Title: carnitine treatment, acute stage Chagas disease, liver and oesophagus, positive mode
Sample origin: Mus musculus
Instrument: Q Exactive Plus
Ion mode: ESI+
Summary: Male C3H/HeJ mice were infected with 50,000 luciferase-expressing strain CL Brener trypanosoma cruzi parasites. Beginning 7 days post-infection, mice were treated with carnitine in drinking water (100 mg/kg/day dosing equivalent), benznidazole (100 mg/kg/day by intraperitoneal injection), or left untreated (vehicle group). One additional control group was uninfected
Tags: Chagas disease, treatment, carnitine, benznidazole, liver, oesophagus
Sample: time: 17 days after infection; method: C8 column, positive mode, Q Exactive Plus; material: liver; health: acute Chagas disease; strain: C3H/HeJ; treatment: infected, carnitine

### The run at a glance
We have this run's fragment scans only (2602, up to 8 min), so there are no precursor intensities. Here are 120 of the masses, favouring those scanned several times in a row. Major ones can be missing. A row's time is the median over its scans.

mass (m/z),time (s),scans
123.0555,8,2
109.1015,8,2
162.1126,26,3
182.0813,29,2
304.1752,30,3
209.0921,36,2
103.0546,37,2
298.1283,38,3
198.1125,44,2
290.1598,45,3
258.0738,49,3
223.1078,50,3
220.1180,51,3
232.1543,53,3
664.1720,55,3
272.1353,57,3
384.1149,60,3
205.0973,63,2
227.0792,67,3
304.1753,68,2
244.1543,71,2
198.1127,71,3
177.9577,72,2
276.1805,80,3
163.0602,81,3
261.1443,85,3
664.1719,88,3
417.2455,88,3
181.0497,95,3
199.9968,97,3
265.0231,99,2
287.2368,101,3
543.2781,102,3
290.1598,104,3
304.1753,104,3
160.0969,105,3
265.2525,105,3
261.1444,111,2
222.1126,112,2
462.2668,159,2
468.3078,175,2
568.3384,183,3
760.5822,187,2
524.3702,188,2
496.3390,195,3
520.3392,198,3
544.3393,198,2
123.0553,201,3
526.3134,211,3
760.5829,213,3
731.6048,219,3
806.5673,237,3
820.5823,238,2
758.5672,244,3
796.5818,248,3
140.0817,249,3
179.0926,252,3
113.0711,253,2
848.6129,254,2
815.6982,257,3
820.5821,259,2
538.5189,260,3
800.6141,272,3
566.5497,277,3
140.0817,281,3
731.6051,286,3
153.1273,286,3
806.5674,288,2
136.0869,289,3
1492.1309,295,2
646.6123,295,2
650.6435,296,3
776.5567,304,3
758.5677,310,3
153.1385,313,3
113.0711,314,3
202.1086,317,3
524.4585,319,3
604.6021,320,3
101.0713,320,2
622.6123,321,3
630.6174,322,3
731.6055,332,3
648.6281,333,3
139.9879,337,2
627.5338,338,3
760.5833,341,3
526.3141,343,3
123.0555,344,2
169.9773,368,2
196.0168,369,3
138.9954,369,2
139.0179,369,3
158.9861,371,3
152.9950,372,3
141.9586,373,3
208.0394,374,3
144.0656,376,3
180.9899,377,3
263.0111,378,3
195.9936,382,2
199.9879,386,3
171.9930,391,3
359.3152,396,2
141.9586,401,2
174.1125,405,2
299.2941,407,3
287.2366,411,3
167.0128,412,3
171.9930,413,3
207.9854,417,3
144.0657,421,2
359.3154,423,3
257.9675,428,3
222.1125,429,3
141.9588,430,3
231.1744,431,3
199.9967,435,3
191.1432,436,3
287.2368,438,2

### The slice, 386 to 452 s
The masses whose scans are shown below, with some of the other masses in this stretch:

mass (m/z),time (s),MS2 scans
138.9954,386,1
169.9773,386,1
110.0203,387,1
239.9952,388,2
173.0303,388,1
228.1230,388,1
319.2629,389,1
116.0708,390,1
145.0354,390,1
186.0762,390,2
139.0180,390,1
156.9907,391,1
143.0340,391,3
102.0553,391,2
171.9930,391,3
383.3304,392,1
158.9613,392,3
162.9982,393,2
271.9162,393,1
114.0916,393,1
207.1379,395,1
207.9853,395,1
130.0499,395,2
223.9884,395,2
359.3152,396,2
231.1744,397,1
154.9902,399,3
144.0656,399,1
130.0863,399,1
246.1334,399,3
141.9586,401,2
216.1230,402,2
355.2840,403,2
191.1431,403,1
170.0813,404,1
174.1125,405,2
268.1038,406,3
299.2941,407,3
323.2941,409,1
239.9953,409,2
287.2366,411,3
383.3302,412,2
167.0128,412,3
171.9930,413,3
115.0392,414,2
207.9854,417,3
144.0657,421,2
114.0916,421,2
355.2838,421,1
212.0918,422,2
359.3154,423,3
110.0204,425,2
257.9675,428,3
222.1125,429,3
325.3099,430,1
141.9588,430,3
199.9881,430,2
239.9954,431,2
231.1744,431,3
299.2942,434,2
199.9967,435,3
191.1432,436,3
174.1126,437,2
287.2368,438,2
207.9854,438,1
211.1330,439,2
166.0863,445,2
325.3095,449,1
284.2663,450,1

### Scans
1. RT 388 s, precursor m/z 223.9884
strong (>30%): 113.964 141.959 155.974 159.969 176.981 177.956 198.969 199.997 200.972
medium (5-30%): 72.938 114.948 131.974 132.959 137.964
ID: Reads as inorganic or metal-containing ion. Estimated probability 0.80.

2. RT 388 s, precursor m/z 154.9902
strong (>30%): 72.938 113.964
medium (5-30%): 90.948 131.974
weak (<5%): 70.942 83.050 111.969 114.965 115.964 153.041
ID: Reads as inorganic or metal-containing ion. Estimated probability 0.80.

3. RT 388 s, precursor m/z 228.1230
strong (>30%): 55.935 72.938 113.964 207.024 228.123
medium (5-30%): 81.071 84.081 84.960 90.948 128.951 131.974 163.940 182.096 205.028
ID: Tentative composition C11H18NO4+. A better scan would help confirm this.

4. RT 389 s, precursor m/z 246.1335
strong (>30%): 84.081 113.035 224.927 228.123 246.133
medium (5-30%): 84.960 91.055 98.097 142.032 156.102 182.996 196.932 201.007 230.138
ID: Tentative composition C11H20NO5+. This ion alone may not settle the call.

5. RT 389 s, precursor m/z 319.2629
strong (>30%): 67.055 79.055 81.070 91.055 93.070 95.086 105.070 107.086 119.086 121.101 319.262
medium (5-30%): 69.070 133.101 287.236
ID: A weak lead: FA 20:3;O methyl ester, C21H36O3, [M+H-H2O]+. Estimated probability 0.74.
Fragment ions:
319.262 = C21H35O2+ (precursor)
287.236 = C20H31O+
133.101 = C10H13+
121.101 = C9H13+
119.086 = C9H11+
107.086 = C8H11+
105.070 = C8H9+
95.086 = C7H11+
93.070 = C7H9+
91.055 = C7H7+
81.070 = C6H9+
79.055 = C6H7+
69.070 = C5H9+
67.055 = C5H7+

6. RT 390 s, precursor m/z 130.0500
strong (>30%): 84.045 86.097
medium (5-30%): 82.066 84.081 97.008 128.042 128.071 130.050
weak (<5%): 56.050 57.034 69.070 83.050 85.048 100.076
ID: [M+H]+ of C5H7NO3; probably Pyroglutamic acid, O=C1CCC(C(=O)O)N1 or a near isomer. Estimated probability 0.77. Class: Carboxylic acids and derivatives.
Candidates for C5H7NO3 [M+H]+, with the chance of each:
Pyroglutamic acid, O=C1CCC(C(=O)O)N1, p=0.41
4-hydroxy-2,3-dihydro-1H-pyrrole-2-carboxylic acid, O=C(O)C1CC(O)=CN1, p=0.03
other, p=0.56
Fragment ions:
130.050 = C5H8NO3+ (precursor)
84.045 = C4H6NO+

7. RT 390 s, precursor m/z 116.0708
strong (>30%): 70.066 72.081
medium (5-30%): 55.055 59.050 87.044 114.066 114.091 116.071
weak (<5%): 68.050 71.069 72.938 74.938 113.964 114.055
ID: [M+H]+ of C5H9NO2; best candidate, uncertain: Proline, O=C(O)C1CCCN1. Estimated probability 0.68.
Candidates for C5H9NO2 [M+H]+, with the chance of each:
Proline, O=C(O)C1CCCN1, p=0.68
2-imino-3-methylbutanoic acid, CC(C)C(=N)C(=O)O, p=0.04
2-(prop-1-enylamino)acetic acid, CC=CNCC(=O)O, p=0.03
other, p=0.25
Fragment ions:
116.071 = C5H10NO2+ (precursor)
87.044 = C4H7O2+
72.081 = C4H10N+
70.066 = C4H8N+
59.050 = C3H7O+
55.055 = C4H7+

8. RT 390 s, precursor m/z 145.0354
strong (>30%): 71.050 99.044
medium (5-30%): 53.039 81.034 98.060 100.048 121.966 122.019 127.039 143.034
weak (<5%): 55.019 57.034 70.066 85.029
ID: Reads as inorganic or metal-containing ion. A better scan would help confirm this. Estimated probability 0.54.

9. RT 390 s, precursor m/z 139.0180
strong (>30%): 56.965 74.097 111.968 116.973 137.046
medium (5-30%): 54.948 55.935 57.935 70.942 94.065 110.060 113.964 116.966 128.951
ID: Reads as inorganic or metal-containing ion. A better scan would help confirm this. Estimated probability 0.78.

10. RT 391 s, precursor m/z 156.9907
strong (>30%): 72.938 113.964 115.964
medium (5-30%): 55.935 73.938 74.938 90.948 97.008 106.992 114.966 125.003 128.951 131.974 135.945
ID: Reads as inorganic or metal-containing ion. Estimated probability 0.80.

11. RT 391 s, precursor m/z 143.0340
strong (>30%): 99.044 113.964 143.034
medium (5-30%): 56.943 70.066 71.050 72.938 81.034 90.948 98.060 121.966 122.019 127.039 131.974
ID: Composition C6H7O4+; not identified further.

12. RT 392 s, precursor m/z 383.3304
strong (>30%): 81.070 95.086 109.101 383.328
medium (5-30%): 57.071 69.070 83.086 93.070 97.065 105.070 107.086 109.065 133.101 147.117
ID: By mass alone: 147.117 C11H15+, 133.101 C10H13+, 109.101 C8H13+, 107.086 C8H11+, 105.070 C8H9+, 97.065 C6H9O+, 95.086 C7H11+, 93.070 C7H9+, 83.086 C6H11+, 81.070 C6H9+, 69.070 C5H9+, 57.071 C4H9+. No formula scored well. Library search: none.

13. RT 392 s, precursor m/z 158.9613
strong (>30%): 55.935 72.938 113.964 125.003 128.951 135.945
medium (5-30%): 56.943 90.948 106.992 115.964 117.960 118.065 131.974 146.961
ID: Reads as salt cluster ion. Estimated probability 0.80.

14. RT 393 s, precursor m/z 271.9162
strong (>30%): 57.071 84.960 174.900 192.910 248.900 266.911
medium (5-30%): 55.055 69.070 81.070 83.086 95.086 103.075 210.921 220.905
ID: Reads as inorganic or metal-containing ion. A better scan would help confirm this. Estimated probability 0.78.

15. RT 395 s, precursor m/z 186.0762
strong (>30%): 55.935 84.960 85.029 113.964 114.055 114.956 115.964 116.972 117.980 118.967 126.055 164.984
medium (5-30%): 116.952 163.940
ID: Tentative composition C8H12NO4+. This ion alone may not settle the call. Much of the strong signal is not assigned to this ion.

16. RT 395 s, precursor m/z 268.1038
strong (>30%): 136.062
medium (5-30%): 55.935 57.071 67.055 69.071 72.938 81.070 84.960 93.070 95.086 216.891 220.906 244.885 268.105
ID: [M+H]+ of C10H13N5O4; a weak lead is Adenosine, Nc1ncnc2c1ncn2C1OC(CO)C(O)C1O or something close to it. Estimated probability 0.59.
Candidates for C10H13N5O4 [M+H]+, with the chance of each:
Adenosine, Nc1ncnc2c1ncn2C1OC(CO)C(O)C1O, p=0.22
2-(6-aminopurin-9-yl)-2-(hydroxymethyl)oxolane-3,4-diol, Nc1ncnc2c1ncn2C1(CO)OCC(O)C1O, p=0.04
2-(6-aminopurin-9-yl)oxane-3,4,5-triol, Nc1ncnc2c1ncn2C1OCC(O)C(O)C1O, p=0.03
other, p=0.71
Fragment ions:
268.105 = C10H14N5O4+ (precursor)
136.062 = C5H6N5+
95.086 = C7H11+
93.070 = C7H9+
81.070 = C6H9+
69.071 = C5H9+
67.055 = C5H7+
57.071 = C4H9+

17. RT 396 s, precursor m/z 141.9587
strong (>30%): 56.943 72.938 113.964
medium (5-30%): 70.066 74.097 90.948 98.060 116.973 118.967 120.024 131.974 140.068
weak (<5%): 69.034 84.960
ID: Likely iron adduct ion: FeC3H4NO2+. Estimated probability 0.97.

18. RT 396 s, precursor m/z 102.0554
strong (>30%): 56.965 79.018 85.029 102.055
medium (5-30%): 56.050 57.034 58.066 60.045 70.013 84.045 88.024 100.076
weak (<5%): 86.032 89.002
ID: Tentative composition C4H8NO2+.

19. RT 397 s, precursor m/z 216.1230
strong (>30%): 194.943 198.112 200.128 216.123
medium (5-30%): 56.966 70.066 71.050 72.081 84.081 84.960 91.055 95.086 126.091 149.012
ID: Tentative composition C10H18NO4+. Estimated probability 0.76.
Fragment ions:
216.123 = C10H18NO4+ (precursor)
198.112 = C10H16NO3+
126.091 = C7H12NO+
95.086 = C7H11+
91.055 = C7H7+
84.081 = C5H10N+
72.081 = C4H10N+
71.050 = C4H7O+
70.066 = C4H8N+

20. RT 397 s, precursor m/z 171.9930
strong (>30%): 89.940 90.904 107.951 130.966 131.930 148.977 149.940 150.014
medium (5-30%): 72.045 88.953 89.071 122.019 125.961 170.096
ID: Likely iron adduct ion: FeC4H8N2O2+. Estimated probability 0.91.

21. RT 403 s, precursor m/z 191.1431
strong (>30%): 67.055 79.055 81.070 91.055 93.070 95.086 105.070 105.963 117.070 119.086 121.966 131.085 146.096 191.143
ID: By mass alone: 146.096 C10H12N+, 131.085 C10H11+, 119.086 C9H11+, 117.070 C9H9+, 105.070 C8H9+, 95.086 C7H11+, 93.070 C7H9+, 91.055 C7H7+, 81.070 C6H9+, 79.055 C6H7+, 67.055 C5H7+. No formula scored well. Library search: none.

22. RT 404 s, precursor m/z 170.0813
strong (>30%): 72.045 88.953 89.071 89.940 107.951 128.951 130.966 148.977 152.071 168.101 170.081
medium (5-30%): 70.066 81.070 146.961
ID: Tentative composition C8H12NO3+. A better scan would help confirm this.

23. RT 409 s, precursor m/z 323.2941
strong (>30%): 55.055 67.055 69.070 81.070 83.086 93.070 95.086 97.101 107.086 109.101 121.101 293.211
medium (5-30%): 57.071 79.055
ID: Tentative composition C21H39O2+. Estimated probability 0.89.
Fragment ions:
121.101 = C9H13+
109.101 = C8H13+
107.086 = C8H11+
97.101 = C7H13+
95.086 = C7H11+
93.070 = C7H9+
83.086 = C6H11+
81.070 = C6H9+
79.055 = C6H7+
69.070 = C5H9+
67.055 = C5H7+
57.071 = C4H9+
55.055 = C4H7+

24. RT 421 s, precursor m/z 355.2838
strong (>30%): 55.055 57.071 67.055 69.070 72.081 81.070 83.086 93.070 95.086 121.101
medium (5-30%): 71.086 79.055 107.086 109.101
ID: Composition C21H39O4+; not identified further. Estimated probability 1.00. Class: Fatty Acyls.
Fragment ions:
121.101 = C9H13+
109.101 = C8H13+
107.086 = C8H11+
95.086 = C7H11+
93.070 = C7H9+
83.086 = C6H11+
81.070 = C6H9+
79.055 = C6H7+
71.086 = C5H11+
69.070 = C5H9+
67.055 = C5H7+
57.071 = C4H9+
55.055 = C4H7+

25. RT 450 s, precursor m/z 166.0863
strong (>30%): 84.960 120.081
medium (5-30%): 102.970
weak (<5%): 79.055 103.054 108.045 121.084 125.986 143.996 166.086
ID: C9H12NO2+; most likely C9H11NO2 as [M+H]+. No structure assigned. Much of the strong signal is not assigned to this ion.

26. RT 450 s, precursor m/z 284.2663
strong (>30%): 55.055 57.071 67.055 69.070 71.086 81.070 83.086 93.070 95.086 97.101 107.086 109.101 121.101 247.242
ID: Likely the lipid FA 18:1 (C18H34O2, [M+H]+). The selected precursor is its M+1 isotope peak. Estimated probability 0.72.

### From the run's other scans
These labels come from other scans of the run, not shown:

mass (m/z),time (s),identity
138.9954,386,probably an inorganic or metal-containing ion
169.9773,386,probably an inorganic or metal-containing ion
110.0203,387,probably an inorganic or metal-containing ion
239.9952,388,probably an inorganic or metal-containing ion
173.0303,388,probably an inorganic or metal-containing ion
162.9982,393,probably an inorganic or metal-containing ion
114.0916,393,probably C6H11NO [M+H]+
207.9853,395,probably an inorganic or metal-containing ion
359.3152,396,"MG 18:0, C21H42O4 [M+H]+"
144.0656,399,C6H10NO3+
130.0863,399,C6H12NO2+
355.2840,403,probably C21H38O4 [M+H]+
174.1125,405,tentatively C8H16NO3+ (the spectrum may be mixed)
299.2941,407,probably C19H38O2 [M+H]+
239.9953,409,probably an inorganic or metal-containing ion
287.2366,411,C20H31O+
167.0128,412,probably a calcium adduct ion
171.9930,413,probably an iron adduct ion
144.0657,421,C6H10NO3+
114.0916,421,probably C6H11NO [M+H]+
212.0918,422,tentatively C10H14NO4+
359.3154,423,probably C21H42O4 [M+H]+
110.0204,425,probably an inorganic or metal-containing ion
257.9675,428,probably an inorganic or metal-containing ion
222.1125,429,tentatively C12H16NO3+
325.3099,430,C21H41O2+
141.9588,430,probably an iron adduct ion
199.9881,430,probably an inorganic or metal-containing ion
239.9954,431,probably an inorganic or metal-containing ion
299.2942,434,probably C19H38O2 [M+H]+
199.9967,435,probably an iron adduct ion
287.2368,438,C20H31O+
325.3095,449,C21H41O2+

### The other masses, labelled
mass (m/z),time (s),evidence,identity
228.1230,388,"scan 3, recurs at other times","tentatively C11H18NO4+ (perhaps background, or a peak's tail)"
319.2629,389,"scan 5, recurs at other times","tentatively FA 20:3;O methyl ester, C21H36O3 [M+H-H2O]+ (perhaps background, or a peak's tail)"
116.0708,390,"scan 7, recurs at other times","tentatively Proline, C5H9NO2 [M+H]+ (perhaps background, or a peak's tail)"
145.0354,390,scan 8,probably an inorganic or metal-containing ion
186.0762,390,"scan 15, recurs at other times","tentatively C8H12NO4+ (the spectrum may be mixed) (perhaps background, or a peak's tail)"
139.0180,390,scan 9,probably an inorganic or metal-containing ion
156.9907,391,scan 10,probably an inorganic or metal-containing ion
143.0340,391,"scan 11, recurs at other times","probably C6H7O4+ (perhaps background, or a peak's tail)"
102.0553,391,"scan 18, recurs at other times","tentatively C4H8NO2+ (perhaps background, or a peak's tail)"
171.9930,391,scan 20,probably an iron adduct ion
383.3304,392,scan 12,unknown
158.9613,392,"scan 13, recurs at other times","probably a salt cluster ion (perhaps background, or a peak's tail)"
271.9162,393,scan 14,probably an inorganic or metal-containing ion
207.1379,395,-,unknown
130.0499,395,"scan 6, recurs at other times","likely Pyroglutamic acid or an isomer, C5H7NO3 [M+H]+ (perhaps background, or a peak's tail)"
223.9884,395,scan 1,probably an inorganic or metal-containing ion
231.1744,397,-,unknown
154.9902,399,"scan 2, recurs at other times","probably an inorganic or metal-containing ion (perhaps background, or a peak's tail)"
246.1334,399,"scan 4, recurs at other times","tentatively C11H20NO5+ (perhaps background, or a peak's tail)"
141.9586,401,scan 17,probably an iron adduct ion
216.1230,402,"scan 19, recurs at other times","tentatively C10H18NO4+ (perhaps background, or a peak's tail)"
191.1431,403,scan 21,unknown
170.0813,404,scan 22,tentatively C8H12NO3+
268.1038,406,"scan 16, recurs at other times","tentatively Adenosine or an isomer, C10H13N5O4 [M+H]+ (perhaps background, or a peak's tail)"
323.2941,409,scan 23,tentatively C21H39O2+
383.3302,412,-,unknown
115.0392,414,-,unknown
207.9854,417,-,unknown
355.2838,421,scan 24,C21H39O4+
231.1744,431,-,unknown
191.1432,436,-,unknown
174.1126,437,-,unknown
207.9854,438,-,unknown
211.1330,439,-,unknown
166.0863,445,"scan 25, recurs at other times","probably C9H11NO2 [M+H]+ (the spectrum may be mixed) (perhaps background, or a peak's tail)"
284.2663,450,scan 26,perhaps an isotope peak of C18H35O2+